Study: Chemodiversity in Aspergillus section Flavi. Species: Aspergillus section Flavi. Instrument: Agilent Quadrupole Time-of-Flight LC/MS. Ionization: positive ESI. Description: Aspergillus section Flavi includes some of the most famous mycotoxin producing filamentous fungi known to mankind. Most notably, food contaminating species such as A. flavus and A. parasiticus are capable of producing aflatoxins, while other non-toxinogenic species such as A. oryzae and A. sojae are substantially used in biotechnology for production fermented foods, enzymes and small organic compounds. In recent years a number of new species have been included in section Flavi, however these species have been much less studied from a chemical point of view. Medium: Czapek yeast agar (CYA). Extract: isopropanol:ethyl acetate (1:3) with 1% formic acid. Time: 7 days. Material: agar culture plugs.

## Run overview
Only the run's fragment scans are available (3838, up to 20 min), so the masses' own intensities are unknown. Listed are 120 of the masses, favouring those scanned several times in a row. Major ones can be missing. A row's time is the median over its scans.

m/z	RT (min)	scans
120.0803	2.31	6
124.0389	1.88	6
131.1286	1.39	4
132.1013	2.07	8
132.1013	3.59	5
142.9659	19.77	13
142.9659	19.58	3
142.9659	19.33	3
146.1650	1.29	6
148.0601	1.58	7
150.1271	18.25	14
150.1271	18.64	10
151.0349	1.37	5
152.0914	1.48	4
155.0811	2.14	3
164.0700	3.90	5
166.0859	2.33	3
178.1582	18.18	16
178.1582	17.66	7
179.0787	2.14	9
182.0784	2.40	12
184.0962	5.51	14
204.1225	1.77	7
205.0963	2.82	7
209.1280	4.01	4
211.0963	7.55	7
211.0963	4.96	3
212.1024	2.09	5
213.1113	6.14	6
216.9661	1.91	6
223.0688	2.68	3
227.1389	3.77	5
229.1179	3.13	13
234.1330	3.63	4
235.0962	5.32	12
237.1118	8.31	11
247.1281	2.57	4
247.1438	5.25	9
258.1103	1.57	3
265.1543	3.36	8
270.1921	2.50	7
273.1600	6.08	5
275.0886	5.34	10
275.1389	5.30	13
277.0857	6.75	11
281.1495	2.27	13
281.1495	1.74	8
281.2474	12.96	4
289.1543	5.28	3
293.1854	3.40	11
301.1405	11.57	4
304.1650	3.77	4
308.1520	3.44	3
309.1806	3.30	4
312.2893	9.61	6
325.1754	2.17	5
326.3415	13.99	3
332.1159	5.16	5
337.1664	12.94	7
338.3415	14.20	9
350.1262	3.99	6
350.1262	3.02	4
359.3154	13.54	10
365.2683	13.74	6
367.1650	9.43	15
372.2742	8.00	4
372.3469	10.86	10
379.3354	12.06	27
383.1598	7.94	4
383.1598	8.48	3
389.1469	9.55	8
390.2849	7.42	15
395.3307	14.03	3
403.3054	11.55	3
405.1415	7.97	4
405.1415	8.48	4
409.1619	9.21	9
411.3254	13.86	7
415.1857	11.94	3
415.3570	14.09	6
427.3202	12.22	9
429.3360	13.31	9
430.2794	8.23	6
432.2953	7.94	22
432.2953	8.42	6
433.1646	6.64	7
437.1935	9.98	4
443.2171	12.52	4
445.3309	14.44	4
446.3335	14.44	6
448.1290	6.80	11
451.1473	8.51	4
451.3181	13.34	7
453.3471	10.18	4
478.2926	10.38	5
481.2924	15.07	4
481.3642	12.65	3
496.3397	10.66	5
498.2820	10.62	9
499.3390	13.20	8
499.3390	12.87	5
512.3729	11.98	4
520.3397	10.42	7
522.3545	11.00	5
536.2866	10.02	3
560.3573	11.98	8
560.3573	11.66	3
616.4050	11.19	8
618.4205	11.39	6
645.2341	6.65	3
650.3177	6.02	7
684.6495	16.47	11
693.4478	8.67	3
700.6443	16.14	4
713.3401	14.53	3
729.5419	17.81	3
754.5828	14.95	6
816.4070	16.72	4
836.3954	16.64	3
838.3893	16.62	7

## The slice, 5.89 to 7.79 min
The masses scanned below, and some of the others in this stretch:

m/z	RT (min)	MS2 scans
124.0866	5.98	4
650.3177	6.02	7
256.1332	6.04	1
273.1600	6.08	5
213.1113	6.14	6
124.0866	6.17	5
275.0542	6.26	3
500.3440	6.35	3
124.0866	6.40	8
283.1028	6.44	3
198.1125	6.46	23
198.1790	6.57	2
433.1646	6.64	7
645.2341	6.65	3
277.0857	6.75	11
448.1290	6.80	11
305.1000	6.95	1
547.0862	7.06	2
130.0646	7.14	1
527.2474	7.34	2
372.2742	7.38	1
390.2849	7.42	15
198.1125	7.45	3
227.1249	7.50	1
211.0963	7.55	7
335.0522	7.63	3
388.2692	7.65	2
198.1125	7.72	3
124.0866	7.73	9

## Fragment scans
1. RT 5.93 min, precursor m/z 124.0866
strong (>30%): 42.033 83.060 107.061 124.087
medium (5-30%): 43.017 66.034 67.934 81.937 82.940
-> Composition C6H10N3+; not identified further. (p = 1.00).
Peak formulas, by exact mass:
42.033 C2H4N+
66.034 C4H4N+
83.060 C4H7N2+
107.061 C6H7N2+
124.087 precursor

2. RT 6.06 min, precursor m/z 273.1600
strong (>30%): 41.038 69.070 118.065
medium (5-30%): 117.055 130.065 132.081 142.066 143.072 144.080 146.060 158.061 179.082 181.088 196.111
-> Composition C16H21N2O2+; not identified further. (p = 0.91).
Candidates for C16H20N2O2 [M+H]+, with the chance of each:
2-amino-3-[1-(3-methylbut-2-enyl)indol-3-yl]propanoic acid, CC(C)=CCn1cc(CC(N)C(=O)O)c2ccccc21 0.04
R-n-dmat, C=CC(C)(C)n1cc(CC(N)C(=O)O)c2ccccc21 0.04
CC(C)=CCc1cccc2[nH]cc(CC(N)C(=O)O)c12 0.04
not listed 0.88
Peak formulas, by exact mass:
41.038 C3H5+
69.070 C5H9+
118.065 C8H8N+
130.065 C9H8N+
132.081 C9H10N+
143.072 C10H9N+•
144.080 C10H10N+
146.060 C9H8NO+
179.082 C9H11N2O2+
196.111 C14H14N+

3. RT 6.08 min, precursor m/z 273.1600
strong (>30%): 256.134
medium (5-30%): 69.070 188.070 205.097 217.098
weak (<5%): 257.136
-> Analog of Tryptophan butyl ester (CCCCOC(=O)C(N)Cc1c[nH]c2ccccc12); mass difference +12.0000, +C. Ion C16H21N2O2+, neutral C16H20N2O2. Treat the relationship as a lead only.
Peak formulas, by exact mass:
69.070 C5H9+
188.070 C11H10NO2+
256.134 C16H18NO2+

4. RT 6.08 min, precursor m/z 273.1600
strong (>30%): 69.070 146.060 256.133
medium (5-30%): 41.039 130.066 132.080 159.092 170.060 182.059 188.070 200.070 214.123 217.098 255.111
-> Ion C16H21N2O2+, likely [M+H]+ of C16H20N2O2; structure open. (p = 0.89). Class: Indoles and derivatives.
Candidates for C16H20N2O2 [M+H]+, with the chance of each:
2-amino-3-[1-(3-methylbut-2-enyl)indol-3-yl]propanoic acid, CC(C)=CCn1cc(CC(N)C(=O)O)c2ccccc21 0.05
CC(C)=CCc1cccc2[nH]cc(CC(N)C(=O)O)c12 0.04
7-(3-methylbut-2-enyl)-tryptophan, CC(C)=CCc1cccc2c(CC(N)C(=O)O)c[nH]c12 0.03
R-n-dmat, C=CC(C)(C)n1cc(CC(N)C(=O)O)c2ccccc21 0.03
not listed 0.85
Peak formulas, by exact mass:
41.039 C3H5+
69.070 C5H9+
132.080 C9H10N+
146.060 C9H8NO+
170.060 C11H8NO+
188.070 C11H10NO2+
200.070 C12H10NO2+
256.133 C16H18NO2+

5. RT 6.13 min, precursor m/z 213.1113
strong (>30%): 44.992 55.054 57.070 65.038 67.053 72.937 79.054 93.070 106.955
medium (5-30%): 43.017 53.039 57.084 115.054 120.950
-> Composition C11H17O4+; not identified further. (p = 0.90).
Peak formulas, by exact mass:
53.039 C4H5+
55.054 C4H7+
57.070 C4H9+
65.038 C5H5+
67.053 C5H7+
79.054 C6H7+
93.070 C7H9+
115.054 C9H7+

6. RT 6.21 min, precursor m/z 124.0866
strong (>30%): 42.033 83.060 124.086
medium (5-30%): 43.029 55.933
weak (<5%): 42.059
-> Composition C6H10N3+; not identified further. (p = 0.98).
Peak formulas, by exact mass:
42.033 C2H4N+
83.060 C4H7N2+
124.086 precursor

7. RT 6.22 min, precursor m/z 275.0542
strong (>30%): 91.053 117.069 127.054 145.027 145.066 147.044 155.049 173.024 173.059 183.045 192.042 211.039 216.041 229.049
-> Ion C14H11O6+, likely [M+H]+ of C14H10O6; structure open. (p = 0.91).
Candidates for C14H10O6 [M+H]+, with the chance of each:
Parasperone A, O=c1cc(CO)oc2cc3cc(O)cc(O)c3c(O)c12 0.43
O=C1OC(c2oc(CO)cc(=O)c2O)c2ccccc21 0.14
O=C1C(=Cc2ccc(CO)o2)Oc2cc(O)cc(O)c21 0.06
not listed 0.37
Peak formulas, by exact mass:
127.054 C10H7+
145.027 C9H5O2+
147.044 C9H7O2+
155.049 C11H7O+
173.059 C11H9O2+
192.042 C10H8O4+•
211.039 C13H7O3+
216.041 C12H8O4+•
229.049 C13H9O4+

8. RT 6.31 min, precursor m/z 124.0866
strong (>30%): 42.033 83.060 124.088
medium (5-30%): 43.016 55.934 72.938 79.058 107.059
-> Composition C6H10N3+; not identified further. (p = 1.00).
Peak formulas, by exact mass:
42.033 C2H4N+
83.060 C4H7N2+
107.059 C6H7N2+

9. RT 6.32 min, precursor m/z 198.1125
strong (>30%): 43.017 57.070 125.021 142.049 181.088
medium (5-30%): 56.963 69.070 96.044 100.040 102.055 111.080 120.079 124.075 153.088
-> Composition C10H16NO3+; not identified further. (p = 0.93).
Peak formulas, by exact mass:
43.017 C2H3O+
57.070 C4H9+
69.070 C5H9+
96.044 C5H6NO+
100.040 C4H6NO2+
102.055 C4H8NO2+
111.080 C7H11O+
124.075 C7H10NO+
142.049 C6H8NO3+

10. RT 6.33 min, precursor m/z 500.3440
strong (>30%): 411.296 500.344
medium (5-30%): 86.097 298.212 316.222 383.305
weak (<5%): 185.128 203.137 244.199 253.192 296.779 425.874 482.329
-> Ion C24H46N5O6+, likely [M+H]+ of C24H45N5O6; structure open. (p = 0.98).
Peak formulas, by exact mass:
86.097 C5H12N+
185.128 C9H17N2O2+
298.212 C15H28N3O3+
316.222 C15H30N3O4+
383.305 C23H37N5+•
411.296 C21H39N4O4+
500.344 precursor

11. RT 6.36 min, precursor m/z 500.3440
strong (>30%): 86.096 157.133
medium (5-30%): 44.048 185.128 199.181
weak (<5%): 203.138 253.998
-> Composition C24H46N5O6+; not identified further. (p = 0.97). Class: Polypeptides.
Peak formulas, by exact mass:
86.096 C5H12N+
157.133 C8H17N2O+
185.128 C9H17N2O2+
199.181 C11H23N2O+
203.138 C9H19N2O3+

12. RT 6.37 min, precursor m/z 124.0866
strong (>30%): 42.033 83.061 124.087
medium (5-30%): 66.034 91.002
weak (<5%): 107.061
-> Composition C6H10N3+; not identified further. (p = 0.98).
Peak formulas, by exact mass:
42.033 C2H4N+
66.034 C4H4N+
83.061 C4H7N2+
107.061 C6H7N2+
124.087 precursor

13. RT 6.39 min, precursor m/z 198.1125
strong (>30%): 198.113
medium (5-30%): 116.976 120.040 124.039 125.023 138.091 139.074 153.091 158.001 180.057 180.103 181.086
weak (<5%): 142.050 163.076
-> Composition C10H16NO3+; not identified further. (p = 0.95).
Peak formulas, by exact mass:
124.039 C6H6NO2+
125.023 C6H5O3+
138.091 C8H12NO+
139.074 C8H11O2+
142.050 C6H8NO3+
153.091 C9H13O2+
181.086 C10H13O3+
198.113 precursor

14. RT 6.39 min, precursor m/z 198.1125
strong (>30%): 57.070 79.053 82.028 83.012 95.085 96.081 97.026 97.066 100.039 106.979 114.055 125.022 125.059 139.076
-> Composition C10H16NO3+; not identified further. (p = 0.95).
Peak formulas, by exact mass:
57.070 C4H9+
79.053 C6H7+
82.028 C4H4NO+
83.012 C4H3O2+
95.085 C7H11+
96.081 C6H10N+
100.039 C4H6NO2+
114.055 C5H8NO2+
125.059 C7H9O2+
139.076 C8H11O2+

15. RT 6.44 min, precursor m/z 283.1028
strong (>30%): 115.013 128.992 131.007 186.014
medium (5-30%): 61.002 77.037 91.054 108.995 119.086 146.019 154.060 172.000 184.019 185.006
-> Mass differences fit C5H7NO3 to 154.060.

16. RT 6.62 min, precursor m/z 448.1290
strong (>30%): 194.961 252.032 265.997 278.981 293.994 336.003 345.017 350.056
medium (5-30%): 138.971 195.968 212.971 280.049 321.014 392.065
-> Mass differences fit C4H8 to 392.065.

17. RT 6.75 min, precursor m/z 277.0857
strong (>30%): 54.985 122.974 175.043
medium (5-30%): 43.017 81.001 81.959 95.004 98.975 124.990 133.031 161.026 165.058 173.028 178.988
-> Likely calcium adduct ion: CaC12H17N2O3+. A better scan would help confirm this. (p = 0.74)

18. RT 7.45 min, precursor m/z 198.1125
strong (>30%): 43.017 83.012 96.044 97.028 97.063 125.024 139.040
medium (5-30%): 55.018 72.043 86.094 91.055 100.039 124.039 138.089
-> Best ion formula, uncertain: C10H16NO3+. (p = 0.80).
Peak formulas, by exact mass:
43.017 C2H3O+
55.018 C3H3O+
72.043 C3H6NO+
83.012 C4H3O2+
96.044 C5H6NO+
97.028 C5H5O2+
100.039 C4H6NO2+
124.039 C6H6NO2+
125.024 C6H5O3+
139.040 C7H7O3+

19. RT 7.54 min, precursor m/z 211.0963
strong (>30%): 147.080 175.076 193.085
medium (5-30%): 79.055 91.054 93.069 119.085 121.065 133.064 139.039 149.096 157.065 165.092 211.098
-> Ion C11H15O4+, likely [M+H]+ of C11H14O4; structure open. (p = 0.87).
Peak formulas, by exact mass:
79.055 C6H7+
91.054 C7H7+
93.069 C7H9+
119.085 C9H11+
121.065 C8H9O+
133.064 C9H9O+
139.039 C7H7O3+
147.080 C10H11O+
149.096 C10H13O+
157.065 C11H9O+
175.076 C11H11O2+
193.085 C11H13O3+
211.098 precursor

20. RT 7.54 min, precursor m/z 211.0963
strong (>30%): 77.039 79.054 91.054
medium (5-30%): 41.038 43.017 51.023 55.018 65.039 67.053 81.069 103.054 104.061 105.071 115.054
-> Ion C11H15O4+, likely [M+H]+ of C11H14O4; structure open. (p = 0.97).
Peak formulas, by exact mass:
41.038 C3H5+
43.017 C2H3O+
51.023 C4H3+
55.018 C3H3O+
65.039 C5H5+
67.053 C5H7+
77.039 C6H5+
79.054 C6H7+
81.069 C6H9+
91.054 C7H7+
103.054 C8H7+
115.054 C9H7+

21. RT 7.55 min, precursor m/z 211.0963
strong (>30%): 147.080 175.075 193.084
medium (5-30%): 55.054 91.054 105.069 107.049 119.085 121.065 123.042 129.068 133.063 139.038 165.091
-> Ion C11H15O4+, likely [M+H]+ of C11H14O4; structure open. (p = 0.88).
Peak formulas, by exact mass:
55.054 C4H7+
91.054 C7H7+
105.069 C8H9+
107.049 C7H7O+
119.085 C9H11+
121.065 C8H9O+
139.038 C7H7O3+
147.080 C10H11O+
165.091 C10H13O2+
175.075 C11H11O2+
193.084 C11H13O3+

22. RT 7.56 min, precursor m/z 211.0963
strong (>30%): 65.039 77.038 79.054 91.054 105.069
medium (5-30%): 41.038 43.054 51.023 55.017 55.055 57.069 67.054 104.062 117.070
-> Ion C11H15O4+, likely [M+H]+ of C11H14O4; structure open. (p = 0.97).
Peak formulas, by exact mass:
41.038 C3H5+
43.054 C3H7+
51.023 C4H3+
55.017 C3H3O+
57.069 C4H9+
65.039 C5H5+
67.054 C5H7+
77.038 C6H5+
79.054 C6H7+
91.054 C7H7+
104.062 C8H8+•
105.069 C8H9+
117.070 C9H9+

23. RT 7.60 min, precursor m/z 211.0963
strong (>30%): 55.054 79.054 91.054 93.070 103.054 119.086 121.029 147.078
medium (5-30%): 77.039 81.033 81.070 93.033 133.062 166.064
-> Ion C11H15O4+, likely [M+H]+ of C11H14O4; structure open. (p = 0.95).
Peak formulas, by exact mass:
55.054 C4H7+
77.039 C6H5+
79.054 C6H7+
81.033 C5H5O+
81.070 C6H9+
91.054 C7H7+
93.033 C6H5O+
93.070 C7H9+
103.054 C8H7+
119.086 C9H11+
121.029 C7H5O2+

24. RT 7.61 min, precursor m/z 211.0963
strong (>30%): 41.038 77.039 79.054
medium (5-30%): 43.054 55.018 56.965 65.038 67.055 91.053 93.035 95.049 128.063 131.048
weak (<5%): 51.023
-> Ion C11H15O4+, likely [M+H]+ of C11H14O4; structure open. (p = 0.95).
Peak formulas, by exact mass:
41.038 C3H5+
43.054 C3H7+
51.023 C4H3+
55.018 C3H3O+
65.038 C5H5+
67.055 C5H7+
77.039 C6H5+
79.054 C6H7+
95.049 C6H7O+
131.048 C9H7O+

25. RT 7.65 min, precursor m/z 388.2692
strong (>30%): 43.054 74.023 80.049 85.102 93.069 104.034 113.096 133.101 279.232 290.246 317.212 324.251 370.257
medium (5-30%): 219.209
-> Ion C20H38NO6+, likely [M+H]+ of C20H37NO6; structure open. (p = 0.95).
Candidates for C20H37NO6 [M+H]+, with the chance of each:
CCCCCCC(=O)CCCCCCC=CC(O)C(O)C(O)C(N)C(=O)O (in silico) 0.19
not listed 0.81
Peak formulas, by exact mass:
43.054 C3H7+
74.023 C2H4NO2+
80.049 C5H6N+
85.102 C6H13+
93.069 C7H9+
104.034 C3H6NO3+
113.096 C7H13O+
133.101 C10H13+
219.209 C16H27+
279.232 C18H31O2+
290.246 C19H32NO+
317.212 C20H29O3+
324.251 C19H34NO3+
370.257 C20H36NO5+

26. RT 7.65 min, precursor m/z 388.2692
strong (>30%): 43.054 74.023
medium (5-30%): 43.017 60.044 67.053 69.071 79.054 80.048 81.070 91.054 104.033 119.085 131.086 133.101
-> Best ion formula, uncertain: C20H38NO6+. (p = 0.80).
Candidates for C20H37NO6 [M+H]+, with the chance of each:
CCCCCCCCCCCCCCCC(=O)NC(C(=O)O)C(O)C(=O)O (in silico) 0.08
CCCCCCC(=O)CCCCCCC=CC(O)C(O)C(O)C(N)C(=O)O (in silico) 0.05
not listed 0.87
Peak formulas, by exact mass:
43.017 C2H3O+
43.054 C3H7+
60.044 C2H6NO+
69.071 C5H9+
74.023 C2H4NO2+
79.054 C6H7+
81.070 C6H9+
91.054 C7H7+
104.033 C3H6NO3+
119.085 C9H11+
131.086 C10H11+
133.101 C10H13+

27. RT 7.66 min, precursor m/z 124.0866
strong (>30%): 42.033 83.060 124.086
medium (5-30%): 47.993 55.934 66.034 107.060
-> Composition C6H10N3+; not identified further. (p = 1.00).
Peak formulas, by exact mass:
42.033 C2H4N+
66.034 C4H4N+
83.060 C4H7N2+
107.060 C6H7N2+
124.086 precursor

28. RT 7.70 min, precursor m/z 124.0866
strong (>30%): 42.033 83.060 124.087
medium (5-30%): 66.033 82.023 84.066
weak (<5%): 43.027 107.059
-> Composition C6H10N3+; not identified further. (p = 1.00).
Peak formulas, by exact mass:
42.033 C2H4N+
66.033 C4H4N+
83.060 C4H7N2+
107.059 C6H7N2+
124.087 precursor

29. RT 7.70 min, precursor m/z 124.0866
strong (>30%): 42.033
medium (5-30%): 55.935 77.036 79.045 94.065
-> Composition C6H10N3+; not identified further. (p = 0.97).
Peak formulas, by exact mass:
42.033 C2H4N+

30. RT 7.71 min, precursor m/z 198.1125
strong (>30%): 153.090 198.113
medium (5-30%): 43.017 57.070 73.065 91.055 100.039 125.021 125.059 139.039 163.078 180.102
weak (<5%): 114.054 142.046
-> Composition C10H16NO3+; not identified further. (p = 0.98).
Peak formulas, by exact mass:
43.017 C2H3O+
57.070 C4H9+
73.065 C4H9O+
91.055 C7H7+
100.039 C4H6NO2+
114.054 C5H8NO2+
125.059 C7H9O2+
139.039 C7H7O3+
153.090 C9H13O2+
180.102 C10H14NO2+
198.113 precursor

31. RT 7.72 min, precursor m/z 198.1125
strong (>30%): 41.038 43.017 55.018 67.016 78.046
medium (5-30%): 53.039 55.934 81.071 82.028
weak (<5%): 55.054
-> Composition C10H16NO3+; not identified further. (p = 0.90).
Peak formulas, by exact mass:
41.038 C3H5+
53.039 C4H5+
55.018 C3H3O+
55.054 C4H7+
78.046 C6H6+•
82.028 C4H4NO+

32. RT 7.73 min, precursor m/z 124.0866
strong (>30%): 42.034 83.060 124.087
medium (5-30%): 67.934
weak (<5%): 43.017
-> Composition C6H10N3+; not identified further. (p = 1.00).
Peak formulas, by exact mass:
42.034 C2H4N+
83.060 C4H7N2+
124.087 precursor

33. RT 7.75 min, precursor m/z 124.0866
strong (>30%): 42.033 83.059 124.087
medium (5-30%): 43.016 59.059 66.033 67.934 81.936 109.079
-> Composition C6H10N3+; not identified further. (p = 1.00).
Peak formulas, by exact mass:
42.033 C2H4N+
59.059 C2H7N2+
66.033 C4H4N+
83.059 C4H7N2+
124.087 precursor

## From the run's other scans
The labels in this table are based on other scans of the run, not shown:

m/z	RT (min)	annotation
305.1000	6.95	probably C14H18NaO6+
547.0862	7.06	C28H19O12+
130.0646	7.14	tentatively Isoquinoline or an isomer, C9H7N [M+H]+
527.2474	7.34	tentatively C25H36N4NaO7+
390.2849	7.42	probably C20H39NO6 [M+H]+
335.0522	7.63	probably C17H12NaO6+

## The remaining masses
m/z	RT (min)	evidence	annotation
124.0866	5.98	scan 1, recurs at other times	C6H10N3+ (perhaps background, or a peak's tail)
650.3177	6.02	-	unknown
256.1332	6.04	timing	probably [M+H-NH3]+ of the molecule that gives 273.1600 (C16H20N2O2)
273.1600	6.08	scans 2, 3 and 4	probably C16H20N2O2 [M+H]+
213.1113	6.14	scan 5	C11H17O4+
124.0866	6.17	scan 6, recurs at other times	C6H10N3+ (perhaps background, or a peak's tail)
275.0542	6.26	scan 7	probably C14H10O6 [M+H]+
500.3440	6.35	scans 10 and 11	probably C24H45N5O6 [M+H]+
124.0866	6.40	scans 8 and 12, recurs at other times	C6H10N3+ (perhaps background, or a peak's tail)
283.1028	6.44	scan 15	unknown
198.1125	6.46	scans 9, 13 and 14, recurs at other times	C10H16NO3+ (perhaps background, or a peak's tail)
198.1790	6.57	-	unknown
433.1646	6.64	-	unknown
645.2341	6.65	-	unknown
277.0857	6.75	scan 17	probably a calcium adduct ion
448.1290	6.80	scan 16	unknown
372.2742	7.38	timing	probably [M+H-H2O]+ of the molecule that gives 390.2849 (C20H39NO6)
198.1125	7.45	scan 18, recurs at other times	tentatively C10H16NO3+ (perhaps background, or a peak's tail)
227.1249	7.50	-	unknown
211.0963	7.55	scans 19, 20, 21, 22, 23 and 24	probably C11H14O4 [M+H]+
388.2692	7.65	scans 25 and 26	probably C20H37NO6 [M+H]+
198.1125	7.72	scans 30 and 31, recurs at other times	C10H16NO3+ (perhaps background, or a peak's tail)
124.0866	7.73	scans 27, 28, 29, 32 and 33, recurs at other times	C6H10N3+ (perhaps background, or a peak's tail)

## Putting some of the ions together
- At 6.08 min, 2 masses probably come from one molecule, C16H20N2O2: 273.1600 [M+H]+ and 256.1332 [M+H-NH3]+.
- At 7.42 min, 2 masses probably come from one molecule, C20H39NO6: 390.2849 [M+H]+ and 372.2742 [M+H-H2O]+.